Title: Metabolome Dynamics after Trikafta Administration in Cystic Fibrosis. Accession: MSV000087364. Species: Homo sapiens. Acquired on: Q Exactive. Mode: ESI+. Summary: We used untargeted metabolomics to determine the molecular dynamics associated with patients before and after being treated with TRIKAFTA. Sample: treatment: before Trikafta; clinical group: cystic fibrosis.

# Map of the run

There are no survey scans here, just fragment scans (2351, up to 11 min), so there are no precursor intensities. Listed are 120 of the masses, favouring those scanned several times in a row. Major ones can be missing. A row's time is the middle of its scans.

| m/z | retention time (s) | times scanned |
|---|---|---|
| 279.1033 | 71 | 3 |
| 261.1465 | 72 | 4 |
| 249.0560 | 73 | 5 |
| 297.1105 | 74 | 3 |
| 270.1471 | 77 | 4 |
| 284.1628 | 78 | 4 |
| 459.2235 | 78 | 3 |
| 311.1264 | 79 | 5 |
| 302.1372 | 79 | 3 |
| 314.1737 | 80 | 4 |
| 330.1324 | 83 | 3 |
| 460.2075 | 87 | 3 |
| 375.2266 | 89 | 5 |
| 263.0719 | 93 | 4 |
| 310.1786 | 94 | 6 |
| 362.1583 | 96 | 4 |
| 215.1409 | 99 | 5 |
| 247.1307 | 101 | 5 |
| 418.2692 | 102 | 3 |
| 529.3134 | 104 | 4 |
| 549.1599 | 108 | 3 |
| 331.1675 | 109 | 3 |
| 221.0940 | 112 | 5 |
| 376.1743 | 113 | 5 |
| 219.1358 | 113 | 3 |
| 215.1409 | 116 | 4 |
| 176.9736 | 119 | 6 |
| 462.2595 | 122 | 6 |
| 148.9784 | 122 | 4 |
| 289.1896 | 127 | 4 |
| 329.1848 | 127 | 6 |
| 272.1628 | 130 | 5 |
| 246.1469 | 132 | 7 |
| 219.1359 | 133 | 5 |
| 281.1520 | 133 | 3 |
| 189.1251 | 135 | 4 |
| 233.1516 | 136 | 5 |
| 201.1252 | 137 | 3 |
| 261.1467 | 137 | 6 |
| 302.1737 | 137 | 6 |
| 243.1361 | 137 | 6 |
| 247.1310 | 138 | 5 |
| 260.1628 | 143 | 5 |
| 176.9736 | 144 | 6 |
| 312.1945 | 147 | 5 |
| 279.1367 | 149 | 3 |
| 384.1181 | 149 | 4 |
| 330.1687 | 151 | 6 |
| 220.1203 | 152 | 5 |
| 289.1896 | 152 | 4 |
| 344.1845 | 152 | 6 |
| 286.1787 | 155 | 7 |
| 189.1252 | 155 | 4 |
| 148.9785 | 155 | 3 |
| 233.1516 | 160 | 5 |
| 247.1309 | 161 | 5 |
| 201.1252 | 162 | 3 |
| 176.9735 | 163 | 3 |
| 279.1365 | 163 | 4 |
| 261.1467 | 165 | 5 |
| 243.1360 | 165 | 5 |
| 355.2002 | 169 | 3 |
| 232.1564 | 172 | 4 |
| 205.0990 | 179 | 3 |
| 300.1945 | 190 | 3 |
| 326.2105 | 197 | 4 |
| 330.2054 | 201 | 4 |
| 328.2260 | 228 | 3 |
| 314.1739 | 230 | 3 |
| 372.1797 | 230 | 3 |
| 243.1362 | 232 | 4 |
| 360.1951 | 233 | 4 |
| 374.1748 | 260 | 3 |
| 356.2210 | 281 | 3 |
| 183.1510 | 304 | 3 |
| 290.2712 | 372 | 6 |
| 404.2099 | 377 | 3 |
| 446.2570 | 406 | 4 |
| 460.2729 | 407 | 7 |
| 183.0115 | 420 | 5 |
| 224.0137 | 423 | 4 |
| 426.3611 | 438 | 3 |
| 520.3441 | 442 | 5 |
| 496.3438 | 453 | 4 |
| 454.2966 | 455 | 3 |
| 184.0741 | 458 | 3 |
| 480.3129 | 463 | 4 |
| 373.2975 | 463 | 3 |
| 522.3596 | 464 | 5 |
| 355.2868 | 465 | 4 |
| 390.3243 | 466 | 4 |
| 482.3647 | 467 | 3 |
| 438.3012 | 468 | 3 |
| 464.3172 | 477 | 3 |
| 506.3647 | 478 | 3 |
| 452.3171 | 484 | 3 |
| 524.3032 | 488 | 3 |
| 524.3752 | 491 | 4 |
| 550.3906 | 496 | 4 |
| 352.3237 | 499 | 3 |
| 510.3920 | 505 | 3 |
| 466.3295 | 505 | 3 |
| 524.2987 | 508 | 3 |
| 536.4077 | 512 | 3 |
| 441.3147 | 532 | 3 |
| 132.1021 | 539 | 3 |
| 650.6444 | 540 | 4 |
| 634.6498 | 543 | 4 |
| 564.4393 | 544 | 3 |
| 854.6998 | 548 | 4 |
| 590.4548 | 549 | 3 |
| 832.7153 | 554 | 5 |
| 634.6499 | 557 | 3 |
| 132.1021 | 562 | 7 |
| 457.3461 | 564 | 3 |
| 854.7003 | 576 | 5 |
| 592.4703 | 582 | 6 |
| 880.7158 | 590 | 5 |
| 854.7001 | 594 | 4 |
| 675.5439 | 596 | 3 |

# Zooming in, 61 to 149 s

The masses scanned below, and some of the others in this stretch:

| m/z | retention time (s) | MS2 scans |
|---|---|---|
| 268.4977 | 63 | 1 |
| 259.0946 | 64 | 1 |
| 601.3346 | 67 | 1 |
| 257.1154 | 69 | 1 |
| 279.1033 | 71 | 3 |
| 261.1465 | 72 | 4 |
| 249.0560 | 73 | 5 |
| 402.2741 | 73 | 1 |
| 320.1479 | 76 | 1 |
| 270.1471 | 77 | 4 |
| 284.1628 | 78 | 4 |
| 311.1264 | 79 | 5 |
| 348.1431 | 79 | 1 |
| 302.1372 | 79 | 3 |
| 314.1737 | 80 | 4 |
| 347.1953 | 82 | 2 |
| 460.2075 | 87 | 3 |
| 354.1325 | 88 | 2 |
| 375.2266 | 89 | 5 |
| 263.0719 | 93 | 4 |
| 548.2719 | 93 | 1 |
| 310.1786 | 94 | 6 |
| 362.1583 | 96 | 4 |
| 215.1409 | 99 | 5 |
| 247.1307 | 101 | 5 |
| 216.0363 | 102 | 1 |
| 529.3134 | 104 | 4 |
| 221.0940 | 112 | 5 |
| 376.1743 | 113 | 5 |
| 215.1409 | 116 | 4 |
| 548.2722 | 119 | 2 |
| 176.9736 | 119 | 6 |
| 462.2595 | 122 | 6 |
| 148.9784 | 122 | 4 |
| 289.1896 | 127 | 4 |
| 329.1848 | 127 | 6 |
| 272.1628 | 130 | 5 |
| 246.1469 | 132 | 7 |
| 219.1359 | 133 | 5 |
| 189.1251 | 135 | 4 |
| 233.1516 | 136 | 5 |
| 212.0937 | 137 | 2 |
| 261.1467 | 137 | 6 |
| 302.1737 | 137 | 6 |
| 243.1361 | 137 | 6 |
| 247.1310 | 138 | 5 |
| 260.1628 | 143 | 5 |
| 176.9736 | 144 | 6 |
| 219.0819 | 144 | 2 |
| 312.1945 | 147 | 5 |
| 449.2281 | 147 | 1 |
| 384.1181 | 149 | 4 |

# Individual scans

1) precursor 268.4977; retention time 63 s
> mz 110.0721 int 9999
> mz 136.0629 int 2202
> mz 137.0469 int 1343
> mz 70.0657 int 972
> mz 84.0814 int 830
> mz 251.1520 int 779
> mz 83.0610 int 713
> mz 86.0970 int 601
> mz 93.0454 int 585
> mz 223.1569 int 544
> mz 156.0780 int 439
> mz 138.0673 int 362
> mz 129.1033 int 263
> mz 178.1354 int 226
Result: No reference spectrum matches. No formula scored well.

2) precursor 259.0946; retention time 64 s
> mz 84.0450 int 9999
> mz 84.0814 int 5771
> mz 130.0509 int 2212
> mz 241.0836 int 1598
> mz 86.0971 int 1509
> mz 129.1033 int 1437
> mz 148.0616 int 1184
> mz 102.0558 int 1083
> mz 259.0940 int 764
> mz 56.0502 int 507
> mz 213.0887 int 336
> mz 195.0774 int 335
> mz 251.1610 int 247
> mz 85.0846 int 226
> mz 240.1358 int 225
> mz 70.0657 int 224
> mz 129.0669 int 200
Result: Tentatively Glu-glu, NC(CCC(=O)O)C(=O)NC(CCC(=O)O)C(=O)O or a related isomer (C10H16N2O7, [M+H-H2O]+). Likely class: Carboxylic acids and derivatives.
Peak assignments:
259.0940 precursor
241.0836 C10H13N2O5+
148.0616 C5H10NO4+
130.0509 C5H8NO3+
129.1033 C6H13N2O+
102.0558 C4H8NO2+
86.0971 C5H12N+
84.0814 C5H10N+
84.0450 C4H6NO+
56.0502 C3H6N+

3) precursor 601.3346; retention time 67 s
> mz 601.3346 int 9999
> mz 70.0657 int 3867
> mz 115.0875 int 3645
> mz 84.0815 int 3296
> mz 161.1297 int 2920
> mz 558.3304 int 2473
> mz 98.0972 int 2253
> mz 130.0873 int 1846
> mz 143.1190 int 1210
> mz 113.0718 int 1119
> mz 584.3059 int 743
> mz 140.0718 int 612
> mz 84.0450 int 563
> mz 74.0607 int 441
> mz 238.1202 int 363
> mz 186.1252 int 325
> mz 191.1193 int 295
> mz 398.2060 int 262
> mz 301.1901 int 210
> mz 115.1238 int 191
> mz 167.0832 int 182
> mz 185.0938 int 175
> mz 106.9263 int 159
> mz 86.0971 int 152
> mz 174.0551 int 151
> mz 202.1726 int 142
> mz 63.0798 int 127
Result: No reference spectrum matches. Ranked ion formulas (unconfirmed): C24H49N4O13+ 0.78. If C24H49N4O13+: fragments: 584.3059 C24H46N3O13+, 398.2060 C16H32NO10+, 301.1901 C13H25N4O4+, 238.1202 C11H16N3O3+, 191.1193 C11H15N2O+, 186.1252 C8H16N3O2+, 185.0938 C8H13N2O3+, 167.0832 C8H11N2O2+, 161.1297 C7H17N2O2+, 143.1190 C7H15N2O+, 140.0718 C7H10NO2+, 130.0873 C6H12NO2+, 115.1238 C6H15N2+, 115.0875 C5H11N2O+, 113.0718 C5H9N2O+, 98.0972 C6H12N+, 84.0815 C5H10N+, 84.0450 C4H6NO+, 74.0607 C3H8NO+, 70.0657 C4H8N+.

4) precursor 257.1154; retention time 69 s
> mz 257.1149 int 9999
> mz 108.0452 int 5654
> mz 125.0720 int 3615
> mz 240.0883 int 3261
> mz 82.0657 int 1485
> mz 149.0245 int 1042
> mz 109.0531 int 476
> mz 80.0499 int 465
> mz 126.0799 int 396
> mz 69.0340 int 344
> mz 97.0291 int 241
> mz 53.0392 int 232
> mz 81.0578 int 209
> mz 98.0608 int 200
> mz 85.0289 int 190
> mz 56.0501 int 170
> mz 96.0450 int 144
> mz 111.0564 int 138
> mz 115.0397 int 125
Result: Tentatively 1-(beta-Ribofuranosyl)-1,4-dihydronicotinamide, NC(=O)C1=CN(C2OC(CO)C(O)C2O)C=CC1 (C11H16N2O5, [M+H]+).
Candidates for C11H16N2O5 [M+H]+, with the chance of each:
1-(beta-Ribofuranosyl)-1,4-dihydronicotinamide, NC(=O)C1=CN(C2OC(CO)C(O)C2O)C=CC1 52%
not listed 48%
Peak assignments:
257.1149 precursor
240.0883 C11H14NO5+
149.0245 C8H5O3+
125.0720 C6H9N2O+
108.0452 C6H6NO+
97.0291 C5H5O2+
82.0657 C5H8N+
80.0499 C5H6N+
69.0340 C4H5O+
53.0392 C4H5+

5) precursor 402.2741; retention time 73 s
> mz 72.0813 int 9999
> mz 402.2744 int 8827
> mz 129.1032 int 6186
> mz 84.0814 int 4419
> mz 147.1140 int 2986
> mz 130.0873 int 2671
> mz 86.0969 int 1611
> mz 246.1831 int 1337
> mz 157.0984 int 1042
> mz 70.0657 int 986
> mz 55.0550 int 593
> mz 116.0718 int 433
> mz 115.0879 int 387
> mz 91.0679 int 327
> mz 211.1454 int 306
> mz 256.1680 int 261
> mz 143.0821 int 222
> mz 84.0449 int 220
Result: Likely formula C18H35N5O5 ([M+H]+, ion C18H36N5O5+).
Peak assignments:
402.2744 precursor
246.1831 C11H24N3O3+
157.0984 C7H13N2O2+
147.1140 C6H15N2O2+
130.0873 C6H12NO2+
129.1032 C6H13N2O+
116.0718 C5H10NO2+
86.0969 C5H12N+
84.0814 C5H10N+
72.0813 C4H10N+
70.0657 C4H8N+
55.0550 C4H7+

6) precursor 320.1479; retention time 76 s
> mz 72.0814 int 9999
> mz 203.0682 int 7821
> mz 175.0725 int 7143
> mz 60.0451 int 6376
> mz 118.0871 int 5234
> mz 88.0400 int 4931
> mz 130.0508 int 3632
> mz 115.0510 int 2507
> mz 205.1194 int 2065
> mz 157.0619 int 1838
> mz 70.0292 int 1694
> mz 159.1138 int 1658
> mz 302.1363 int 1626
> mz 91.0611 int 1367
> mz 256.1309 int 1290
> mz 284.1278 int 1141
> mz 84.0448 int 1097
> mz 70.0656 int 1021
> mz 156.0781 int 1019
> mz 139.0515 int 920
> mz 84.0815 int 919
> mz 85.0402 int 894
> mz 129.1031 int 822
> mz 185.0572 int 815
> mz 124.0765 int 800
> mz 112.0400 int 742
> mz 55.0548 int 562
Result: Likely formula C12H21N3O7 ([M+H]+, ion C12H22N3O7+). Likely class: Polypeptides.
Candidates for C12H21N3O7 [M+H]+, with the chance of each:
Asp-Ser-Val, CC(C)C(NC(=O)C(CO)NC(=O)C(N)CC(=O)O)C(=O)O 44%
not listed 56%
Peak assignments:
302.1363 C12H20N3O6+
256.1309 C11H18N3O4+
205.1194 C8H17N2O4+
203.0682 C7H11N2O5+
185.0572 C7H9N2O4+
175.0725 C6H11N2O4+
159.1138 C7H15N2O2+
157.0619 C6H9N2O3+
156.0781 C6H10N3O2+
139.0515 C6H7N2O2+
130.0508 C5H8NO3+
129.1031 C6H13N2O+
124.0765 C7H10NO+
118.0871 C5H12NO2+
115.0510 C4H7N2O2+
112.0400 C5H6NO2+
88.0400 C3H6NO2+
85.0402 C3H5N2O+
84.0815 C5H10N+
84.0448 C4H6NO+
72.0814 C4H10N+
70.0656 C4H8N+
70.0292 C3H4NO+
60.0451 C2H6NO+
55.0548 C4H7+

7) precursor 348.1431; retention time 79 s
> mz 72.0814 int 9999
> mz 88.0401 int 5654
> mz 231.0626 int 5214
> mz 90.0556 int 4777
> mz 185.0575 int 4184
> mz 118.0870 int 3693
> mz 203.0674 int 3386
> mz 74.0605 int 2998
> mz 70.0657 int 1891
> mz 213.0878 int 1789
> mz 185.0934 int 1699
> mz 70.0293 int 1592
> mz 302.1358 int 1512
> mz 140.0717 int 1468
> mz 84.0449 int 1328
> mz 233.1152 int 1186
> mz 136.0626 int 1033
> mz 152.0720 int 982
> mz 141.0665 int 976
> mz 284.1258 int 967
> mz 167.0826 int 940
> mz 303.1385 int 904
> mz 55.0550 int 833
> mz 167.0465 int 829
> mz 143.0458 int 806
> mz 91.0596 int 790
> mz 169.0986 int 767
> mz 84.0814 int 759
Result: Likely formula C13H21N3O8 ([M+H]+, ion C13H22N3O8+).
Candidates for C13H21N3O8 [M+H]+, with the chance of each:
Asp-Asp-Val, CC(C)C(NC(=O)C(CC(=O)O)NC(=O)C(N)CC(=O)O)C(=O)O 53%
not listed 47%
Peak assignments:
284.1258 C12H18N3O5+
233.1152 C9H17N2O5+
231.0626 C8H11N2O6+
213.0878 C9H13N2O4+
203.0674 C7H11N2O5+
185.0934 C8H13N2O3+
185.0575 C7H9N2O4+
169.0986 C8H13N2O2+
167.0826 C8H11N2O2+
167.0465 C7H7N2O3+
152.0720 C8H10NO2+
143.0458 C5H7N2O3+
141.0665 C6H9N2O2+
140.0717 C7H10NO2+
118.0870 C5H12NO2+
90.0556 C3H8NO2+
88.0401 C3H6NO2+
84.0814 C5H10N+
84.0449 C4H6NO+
74.0605 C3H8NO+
72.0814 C4H10N+
70.0657 C4H8N+
70.0293 C3H4NO+
55.0550 C4H7+

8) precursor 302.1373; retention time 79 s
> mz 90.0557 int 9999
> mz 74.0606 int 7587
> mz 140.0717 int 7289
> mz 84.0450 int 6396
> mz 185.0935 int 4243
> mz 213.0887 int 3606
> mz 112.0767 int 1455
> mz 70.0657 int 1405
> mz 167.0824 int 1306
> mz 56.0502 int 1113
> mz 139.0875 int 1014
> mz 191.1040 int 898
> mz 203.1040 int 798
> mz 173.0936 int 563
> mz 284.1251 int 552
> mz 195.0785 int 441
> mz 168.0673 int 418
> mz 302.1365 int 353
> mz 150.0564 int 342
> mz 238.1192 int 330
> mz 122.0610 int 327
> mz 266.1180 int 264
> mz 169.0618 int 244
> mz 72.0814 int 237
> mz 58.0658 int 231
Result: The ion is C12H20N3O6+.
Peak assignments:
302.1365 precursor
213.0887 C9H13N2O4+
203.1040 C8H15N2O4+
195.0785 C9H11N2O3+
191.1040 C7H15N2O4+
185.0935 C8H13N2O3+
173.0936 C7H13N2O3+
168.0673 C8H10NO3+
167.0824 C8H11N2O2+
140.0717 C7H10NO2+
139.0875 C7H11N2O+
112.0767 C6H10NO+
90.0557 C3H8NO2+
84.0450 C4H6NO+
74.0606 C3H8NO+
70.0657 C4H8N+
56.0502 C3H6N+

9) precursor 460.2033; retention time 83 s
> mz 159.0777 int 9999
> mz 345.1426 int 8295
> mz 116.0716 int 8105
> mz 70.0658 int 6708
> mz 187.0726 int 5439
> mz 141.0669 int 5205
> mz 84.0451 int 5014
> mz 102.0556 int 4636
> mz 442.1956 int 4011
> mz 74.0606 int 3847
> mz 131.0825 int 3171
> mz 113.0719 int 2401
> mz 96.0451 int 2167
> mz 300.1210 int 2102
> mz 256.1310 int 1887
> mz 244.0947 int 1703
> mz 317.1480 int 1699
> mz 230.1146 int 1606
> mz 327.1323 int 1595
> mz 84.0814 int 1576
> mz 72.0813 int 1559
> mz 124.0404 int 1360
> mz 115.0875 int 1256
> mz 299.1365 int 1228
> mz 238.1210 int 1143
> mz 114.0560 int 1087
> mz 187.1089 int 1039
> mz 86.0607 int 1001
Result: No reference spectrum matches. No formula scored well. By mass alone: 159.0777 C6H11N2O3+, 141.0669 C6H9N2O2+, 131.0825 C5H11N2O2+, 124.0404 C6H6NO2+, 116.0716 C5H10NO2+, 115.0875 C5H11N2O+, 114.0560 C5H8NO2+, 113.0719 C5H9N2O+, 102.0556 C4H8NO2+, 96.0451 C5H6NO+, 86.0607 C4H8NO+, 84.0814 C5H10N+, 84.0451 C4H6NO+, 74.0606 C3H8NO+, 72.0813 C4H10N+, 70.0658 C4H8N+. Often a marker: 84.0814 (lysine or pipecolate immonium), 84.0451 (glutamate or glutamine fragment), 70.0658 (proline immonium); isomers are possible.

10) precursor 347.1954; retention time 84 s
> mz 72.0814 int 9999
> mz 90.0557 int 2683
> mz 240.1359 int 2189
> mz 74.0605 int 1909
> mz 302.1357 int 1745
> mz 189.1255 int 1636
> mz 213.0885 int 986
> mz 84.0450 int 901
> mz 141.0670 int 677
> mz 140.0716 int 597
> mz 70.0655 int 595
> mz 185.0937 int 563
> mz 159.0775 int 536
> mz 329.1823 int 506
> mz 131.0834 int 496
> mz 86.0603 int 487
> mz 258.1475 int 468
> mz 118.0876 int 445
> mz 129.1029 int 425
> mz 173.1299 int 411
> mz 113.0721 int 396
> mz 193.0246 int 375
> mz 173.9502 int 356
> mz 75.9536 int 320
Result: Likely formula C14H26N4O6 ([M+H]+, ion C14H27N4O6+). Likely class: Polypeptides.
Peak assignments:
258.1475 C11H20N3O4+
240.1359 C11H18N3O3+
213.0885 C9H13N2O4+
189.1255 C8H17N2O3+
185.0937 C8H13N2O3+
173.1299 C8H17N2O2+
159.0775 C6H11N2O3+
141.0670 C6H9N2O2+
140.0716 C7H10NO2+
131.0834 C5H11N2O2+
129.1029 C6H13N2O+
118.0876 C5H12NO2+
90.0557 C3H8NO2+
86.0603 C4H8NO+
84.0450 C4H6NO+
74.0605 C3H8NO+
72.0814 C4H10N+
70.0655 C4H8N+

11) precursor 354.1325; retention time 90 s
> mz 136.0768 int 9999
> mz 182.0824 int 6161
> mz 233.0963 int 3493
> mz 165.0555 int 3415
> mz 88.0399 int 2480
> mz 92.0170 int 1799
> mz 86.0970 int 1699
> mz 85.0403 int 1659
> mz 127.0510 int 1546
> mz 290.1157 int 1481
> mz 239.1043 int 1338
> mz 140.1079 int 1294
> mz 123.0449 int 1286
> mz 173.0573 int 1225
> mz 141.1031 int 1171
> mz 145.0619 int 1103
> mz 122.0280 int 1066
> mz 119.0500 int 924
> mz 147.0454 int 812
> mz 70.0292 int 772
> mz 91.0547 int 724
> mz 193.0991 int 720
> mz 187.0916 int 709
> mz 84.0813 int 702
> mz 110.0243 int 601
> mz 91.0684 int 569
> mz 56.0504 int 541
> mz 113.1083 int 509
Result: Tentatively Asp-Gly-Tyr, NC(CC(=O)O)C(=O)NCC(=O)NC(Cc1ccc(O)cc1)C(=O)O or a related isomer (C15H19N3O7, [M+H]+).
Peak assignments:
290.1157 C14H16N3O4+
239.1043 C11H15N2O4+
193.0991 C10H13N2O2+
182.0824 C9H12NO3+
173.0573 C6H9N2O4+
165.0555 C9H9O3+
147.0454 C9H7O2+
145.0619 C5H9N2O3+
141.1031 C7H13N2O+
140.1079 C8H14NO+
136.0768 C8H10NO+
127.0510 C5H7N2O2+
123.0449 C7H7O2+
119.0500 C8H7O+
113.1083 C6H13N2+
110.0243 C5H4NO2+
91.0547 C7H7+
88.0399 C3H6NO2+
86.0970 C5H12N+
85.0403 C3H5N2O+
84.0813 C5H10N+
70.0292 C3H4NO+
56.0504 C3H6N+

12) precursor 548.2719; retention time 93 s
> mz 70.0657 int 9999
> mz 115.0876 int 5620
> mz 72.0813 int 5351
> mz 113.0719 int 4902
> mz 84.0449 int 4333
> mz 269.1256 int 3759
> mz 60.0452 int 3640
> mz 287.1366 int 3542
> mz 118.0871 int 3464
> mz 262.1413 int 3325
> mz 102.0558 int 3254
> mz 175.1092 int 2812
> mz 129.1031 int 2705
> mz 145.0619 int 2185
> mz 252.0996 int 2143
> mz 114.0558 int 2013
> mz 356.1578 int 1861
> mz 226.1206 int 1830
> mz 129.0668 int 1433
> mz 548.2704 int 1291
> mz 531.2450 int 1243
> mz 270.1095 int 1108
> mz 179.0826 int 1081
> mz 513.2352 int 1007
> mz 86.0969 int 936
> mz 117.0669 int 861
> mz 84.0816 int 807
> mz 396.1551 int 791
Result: Likely formula C21H37N7O10 ([M+H]+, ion C21H38N7O10+). Likely class: Polypeptides.
Candidates for C21H37N7O10 [M+H]+, with the chance of each:
CC(C)C(NC(=O)CNC(=O)C(CO)NC(=O)C(CCCNC(N)=O)NC(=O)C(N)CCC(=O)O)C(=O)O (in silico) 12%
not listed 88%
Peak assignments:
548.2704 precursor
531.2450 C21H35N6O10+
513.2352 C21H33N6O9+
356.1578 C13H26NO10+
270.1095 C9H14N6O4+•
262.1413 C10H20N3O5+
252.0996 C11H14N3O4+
226.1206 C10H16N3O3+
179.0826 C9H11N2O2+
175.1092 C7H15N2O3+
145.0619 C5H9N2O3+
129.1031 C6H13N2O+
129.0668 C5H9N2O2+
118.0871 C5H12NO2+
117.0669 C4H9N2O2+
115.0876 C5H11N2O+
114.0558 C5H8NO2+
113.0719 C5H9N2O+
102.0558 C4H8NO2+
86.0969 C5H12N+
84.0816 C5H10N+
84.0449 C4H6NO+
72.0813 C4H10N+
70.0657 C4H8N+
60.0452 C2H6NO+

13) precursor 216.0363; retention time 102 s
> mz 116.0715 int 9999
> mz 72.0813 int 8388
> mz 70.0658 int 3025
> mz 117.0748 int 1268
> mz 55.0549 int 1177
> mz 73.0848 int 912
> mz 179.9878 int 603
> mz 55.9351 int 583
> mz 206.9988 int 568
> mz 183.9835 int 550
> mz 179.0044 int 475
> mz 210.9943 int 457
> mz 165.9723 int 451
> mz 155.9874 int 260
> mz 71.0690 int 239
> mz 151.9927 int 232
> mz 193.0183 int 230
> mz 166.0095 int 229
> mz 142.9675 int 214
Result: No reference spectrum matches. No formula scored well.

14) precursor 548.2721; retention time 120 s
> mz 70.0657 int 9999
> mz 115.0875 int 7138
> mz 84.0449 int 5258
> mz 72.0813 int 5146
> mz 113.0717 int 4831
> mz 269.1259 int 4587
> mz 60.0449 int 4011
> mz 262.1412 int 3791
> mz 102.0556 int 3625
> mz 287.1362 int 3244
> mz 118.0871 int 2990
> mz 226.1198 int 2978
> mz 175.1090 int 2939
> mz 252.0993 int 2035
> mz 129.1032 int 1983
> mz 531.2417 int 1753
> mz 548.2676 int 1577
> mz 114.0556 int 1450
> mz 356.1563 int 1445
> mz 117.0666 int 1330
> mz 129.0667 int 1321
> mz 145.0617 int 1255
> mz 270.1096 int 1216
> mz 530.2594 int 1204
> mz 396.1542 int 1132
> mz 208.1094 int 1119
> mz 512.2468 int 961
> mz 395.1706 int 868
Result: Likely formula C21H37N7O10 ([M+H]+, ion C21H38N7O10+). Likely class: Polypeptides.
Candidates for C21H37N7O10 [M+H]+, with the chance of each:
CC(C)C(NC(=O)CNC(=O)C(CO)NC(=O)C(CCCNC(N)=O)NC(=O)C(N)CCC(=O)O)C(=O)O (in silico) 12%
not listed 88%
Peak assignments:
548.2676 precursor
530.2594 C21H36N7O9+
262.1412 C10H20N3O5+
252.0993 C11H14N3O4+
226.1198 C10H16N3O3+
208.1094 C10H14N3O2+
175.1090 C7H15N2O3+
145.0617 C5H9N2O3+
129.1032 C6H13N2O+
129.0667 C5H9N2O2+
118.0871 C5H12NO2+
117.0666 C4H9N2O2+
115.0875 C5H11N2O+
114.0556 C5H8NO2+
113.0717 C5H9N2O+
102.0556 C4H8NO2+
84.0449 C4H6NO+
72.0813 C4H10N+
70.0657 C4H8N+
60.0449 C2H6NO+

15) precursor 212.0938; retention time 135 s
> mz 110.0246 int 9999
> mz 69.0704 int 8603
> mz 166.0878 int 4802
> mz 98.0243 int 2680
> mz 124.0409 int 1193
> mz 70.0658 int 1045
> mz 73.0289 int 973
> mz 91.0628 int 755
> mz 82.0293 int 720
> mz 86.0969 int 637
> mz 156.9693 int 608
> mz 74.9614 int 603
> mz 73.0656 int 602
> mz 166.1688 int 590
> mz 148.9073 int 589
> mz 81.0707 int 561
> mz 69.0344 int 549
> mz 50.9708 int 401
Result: The ion is C10H14NO4+. Likely class: Carboxylic acids and derivatives.
Peak assignments:
166.0878 C9H12NO2+
124.0409 C6H6NO2+
110.0246 C5H4NO2+
98.0243 C4H4NO2+
82.0293 C4H4NO+
81.0707 C6H9+
73.0656 C4H9O+
73.0289 C3H5O2+
70.0658 C4H8N+
69.0704 C5H9+
69.0344 C4H5O+

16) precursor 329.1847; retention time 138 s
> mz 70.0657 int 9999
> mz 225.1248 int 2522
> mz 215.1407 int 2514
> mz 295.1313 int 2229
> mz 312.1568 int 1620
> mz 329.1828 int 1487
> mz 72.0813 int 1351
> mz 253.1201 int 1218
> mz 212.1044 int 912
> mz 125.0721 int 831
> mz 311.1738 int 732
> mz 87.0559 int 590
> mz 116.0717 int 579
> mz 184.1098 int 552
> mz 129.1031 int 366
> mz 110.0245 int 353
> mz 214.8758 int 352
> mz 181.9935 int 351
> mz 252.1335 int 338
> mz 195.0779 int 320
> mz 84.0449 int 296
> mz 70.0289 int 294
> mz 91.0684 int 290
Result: [M+H]+ of C14H24N4O5; probably Asn-Pro-Val, CC(C)C(NC(=O)C1CCCN1C(=O)C(N)CC(N)=O)C(=O)O or a near isomer.
Peak assignments:
329.1828 precursor
312.1568 C14H22N3O5+
311.1738 C14H23N4O4+
253.1201 C12H17N2O4+
225.1248 C11H17N2O3+
215.1407 C10H19N2O3+
212.1044 C9H14N3O3+
184.1098 C8H14N3O2+
125.0721 C6H9N2O+
116.0717 C5H10NO2+
87.0559 C3H7N2O+
72.0813 C4H10N+
70.0657 C4H8N+

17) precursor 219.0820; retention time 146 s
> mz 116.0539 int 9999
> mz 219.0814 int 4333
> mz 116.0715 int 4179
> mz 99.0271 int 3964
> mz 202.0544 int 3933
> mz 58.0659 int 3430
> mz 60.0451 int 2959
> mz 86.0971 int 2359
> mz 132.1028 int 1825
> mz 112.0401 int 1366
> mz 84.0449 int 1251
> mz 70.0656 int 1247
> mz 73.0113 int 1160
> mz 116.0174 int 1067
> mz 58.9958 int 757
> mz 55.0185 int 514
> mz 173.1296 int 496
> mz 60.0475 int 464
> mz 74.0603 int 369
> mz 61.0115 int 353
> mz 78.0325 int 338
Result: Likely formula C8H14N2O3S ([M+H]+, ion C8H15N2O3S+). Likely class: Carboxylic acids and derivatives.
Candidates for C8H14N2O3S [M+H]+, with the chance of each:
CC1(C)NC(C(=O)NCC(=O)O)CS1 (in silico) 11%
C=CCSCC(N)C(=O)NCC(=O)O (in silico) 5%
not listed 84%
Peak assignments:
219.0814 precursor
202.0544 C8H12NO3S+
132.1028 C6H14NO2+
116.0715 C5H10NO2+
116.0539 C5H10NS+
116.0174 C4H6NOS+
112.0401 C5H6NO2+
99.0271 C5H7S+
86.0971 C5H12N+
84.0449 C4H6NO+
73.0113 C3H5S+
70.0656 C4H8N+
60.0451 C2H6NO+
58.9958 C2H3S+
58.0659 C3H8N+
55.0185 C3H3O+

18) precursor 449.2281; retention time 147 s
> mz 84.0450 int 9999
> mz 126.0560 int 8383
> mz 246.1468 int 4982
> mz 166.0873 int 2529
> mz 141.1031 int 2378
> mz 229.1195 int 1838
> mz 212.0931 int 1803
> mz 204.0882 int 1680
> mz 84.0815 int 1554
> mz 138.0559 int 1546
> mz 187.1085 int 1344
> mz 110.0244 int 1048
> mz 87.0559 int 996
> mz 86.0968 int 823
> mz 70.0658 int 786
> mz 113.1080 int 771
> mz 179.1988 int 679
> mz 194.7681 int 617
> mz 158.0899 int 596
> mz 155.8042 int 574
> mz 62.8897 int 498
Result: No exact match. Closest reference: Aspartylglycosamine, CC(=O)NC1C(NC(=O)CC(N)C(=O)O)OC(CO)C(O)C1O ([M+H]+ 336.1401), shifted by +113.0841 (+C6H11NO). So [M+H]+ of C18H32N4O9. The link is tentative.
Peak assignments:
246.1468 C10H20N3O4+
229.1195 C10H17N2O4+
204.0882 C8H14NO5+
187.1085 C8H15N2O3+
138.0559 C7H8NO2+
126.0560 C6H8NO2+
87.0559 C3H7N2O+
84.0450 C4H6NO+

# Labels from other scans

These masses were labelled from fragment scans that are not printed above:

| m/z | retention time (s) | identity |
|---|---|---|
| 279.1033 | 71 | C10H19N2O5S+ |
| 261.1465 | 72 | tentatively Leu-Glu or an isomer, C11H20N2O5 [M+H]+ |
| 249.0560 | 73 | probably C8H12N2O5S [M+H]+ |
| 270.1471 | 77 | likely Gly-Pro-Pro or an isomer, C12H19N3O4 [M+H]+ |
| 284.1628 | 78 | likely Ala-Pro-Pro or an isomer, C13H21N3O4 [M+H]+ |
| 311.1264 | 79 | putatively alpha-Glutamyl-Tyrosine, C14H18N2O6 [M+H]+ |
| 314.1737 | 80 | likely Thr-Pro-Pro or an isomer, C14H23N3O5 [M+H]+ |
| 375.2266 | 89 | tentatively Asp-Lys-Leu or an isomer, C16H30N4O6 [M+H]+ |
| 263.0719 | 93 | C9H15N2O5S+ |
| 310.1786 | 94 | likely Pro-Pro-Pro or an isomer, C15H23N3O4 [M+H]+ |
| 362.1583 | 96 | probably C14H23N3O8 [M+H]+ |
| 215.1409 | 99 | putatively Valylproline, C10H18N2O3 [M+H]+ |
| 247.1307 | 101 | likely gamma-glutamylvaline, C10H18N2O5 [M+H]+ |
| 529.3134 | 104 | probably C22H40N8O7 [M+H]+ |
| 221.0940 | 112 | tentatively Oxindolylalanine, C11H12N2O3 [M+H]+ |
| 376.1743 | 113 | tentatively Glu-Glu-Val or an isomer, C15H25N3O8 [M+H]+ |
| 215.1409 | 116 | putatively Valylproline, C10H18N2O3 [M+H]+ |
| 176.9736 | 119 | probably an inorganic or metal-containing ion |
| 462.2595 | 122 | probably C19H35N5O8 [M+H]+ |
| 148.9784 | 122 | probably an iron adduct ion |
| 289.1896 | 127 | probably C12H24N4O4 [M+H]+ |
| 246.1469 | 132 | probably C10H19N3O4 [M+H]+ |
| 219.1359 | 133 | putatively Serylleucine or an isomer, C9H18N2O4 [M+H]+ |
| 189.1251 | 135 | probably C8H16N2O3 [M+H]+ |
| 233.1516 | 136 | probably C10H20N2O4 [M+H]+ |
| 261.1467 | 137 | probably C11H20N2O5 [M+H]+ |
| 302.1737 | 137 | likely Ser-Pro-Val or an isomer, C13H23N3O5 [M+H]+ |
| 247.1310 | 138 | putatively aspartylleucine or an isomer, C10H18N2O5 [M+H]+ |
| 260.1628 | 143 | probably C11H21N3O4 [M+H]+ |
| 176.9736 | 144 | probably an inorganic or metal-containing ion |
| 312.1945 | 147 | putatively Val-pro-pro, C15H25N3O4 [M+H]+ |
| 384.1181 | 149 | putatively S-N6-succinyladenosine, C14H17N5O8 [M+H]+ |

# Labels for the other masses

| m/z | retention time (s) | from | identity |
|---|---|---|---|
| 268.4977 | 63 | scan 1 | no label |
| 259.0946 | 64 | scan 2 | tentatively Glu-glu or an isomer, C10H16N2O7 [M+H-H2O]+ |
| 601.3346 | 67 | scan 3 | no label |
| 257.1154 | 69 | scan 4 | tentatively 1-(beta-Ribofuranosyl)-1,4-dihydronicotinamide, C11H16N2O5 [M+H]+ |
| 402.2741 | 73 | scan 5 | probably C18H35N5O5 [M+H]+ |
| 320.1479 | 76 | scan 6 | probably C12H21N3O7 [M+H]+ |
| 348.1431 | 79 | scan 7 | probably C13H21N3O8 [M+H]+ |
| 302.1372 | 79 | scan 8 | C12H20N3O6+ |
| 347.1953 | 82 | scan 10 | probably C14H26N4O6 [M+H]+ |
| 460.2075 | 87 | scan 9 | no label |
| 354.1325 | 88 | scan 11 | tentatively Asp-Gly-Tyr or an isomer, C15H19N3O7 [M+H]+ |
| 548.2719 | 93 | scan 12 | probably C21H37N7O10 [M+H]+ |
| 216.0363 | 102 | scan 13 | no label |
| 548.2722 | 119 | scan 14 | probably C21H37N7O10 [M+H]+ |
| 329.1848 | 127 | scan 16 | likely Asn-Pro-Val or an isomer, C14H24N4O5 [M+H]+ |
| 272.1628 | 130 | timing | probably [M+H-NH3]+ of the molecule that gives 289.1896 (C12H24N4O4) |
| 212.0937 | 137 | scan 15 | C10H14NO4+ |
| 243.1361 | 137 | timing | probably [M+H-H2O]+ of the molecule that gives 261.1467 (C11H20N2O5) |
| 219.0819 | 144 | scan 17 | probably C8H14N2O3S [M+H]+ |
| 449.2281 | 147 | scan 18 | probably C18H32N4O9 [M+H]+ |

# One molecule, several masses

- At 127 s, 2 masses probably come from one molecule, C12H24N4O4: 289.1896 [M+H]+ and 272.1628 [M+H-NH3]+.
- At 137 s, 2 masses probably come from one molecule, C11H20N2O5: 261.1467 [M+H]+ and 243.1361 [M+H-H2O]+.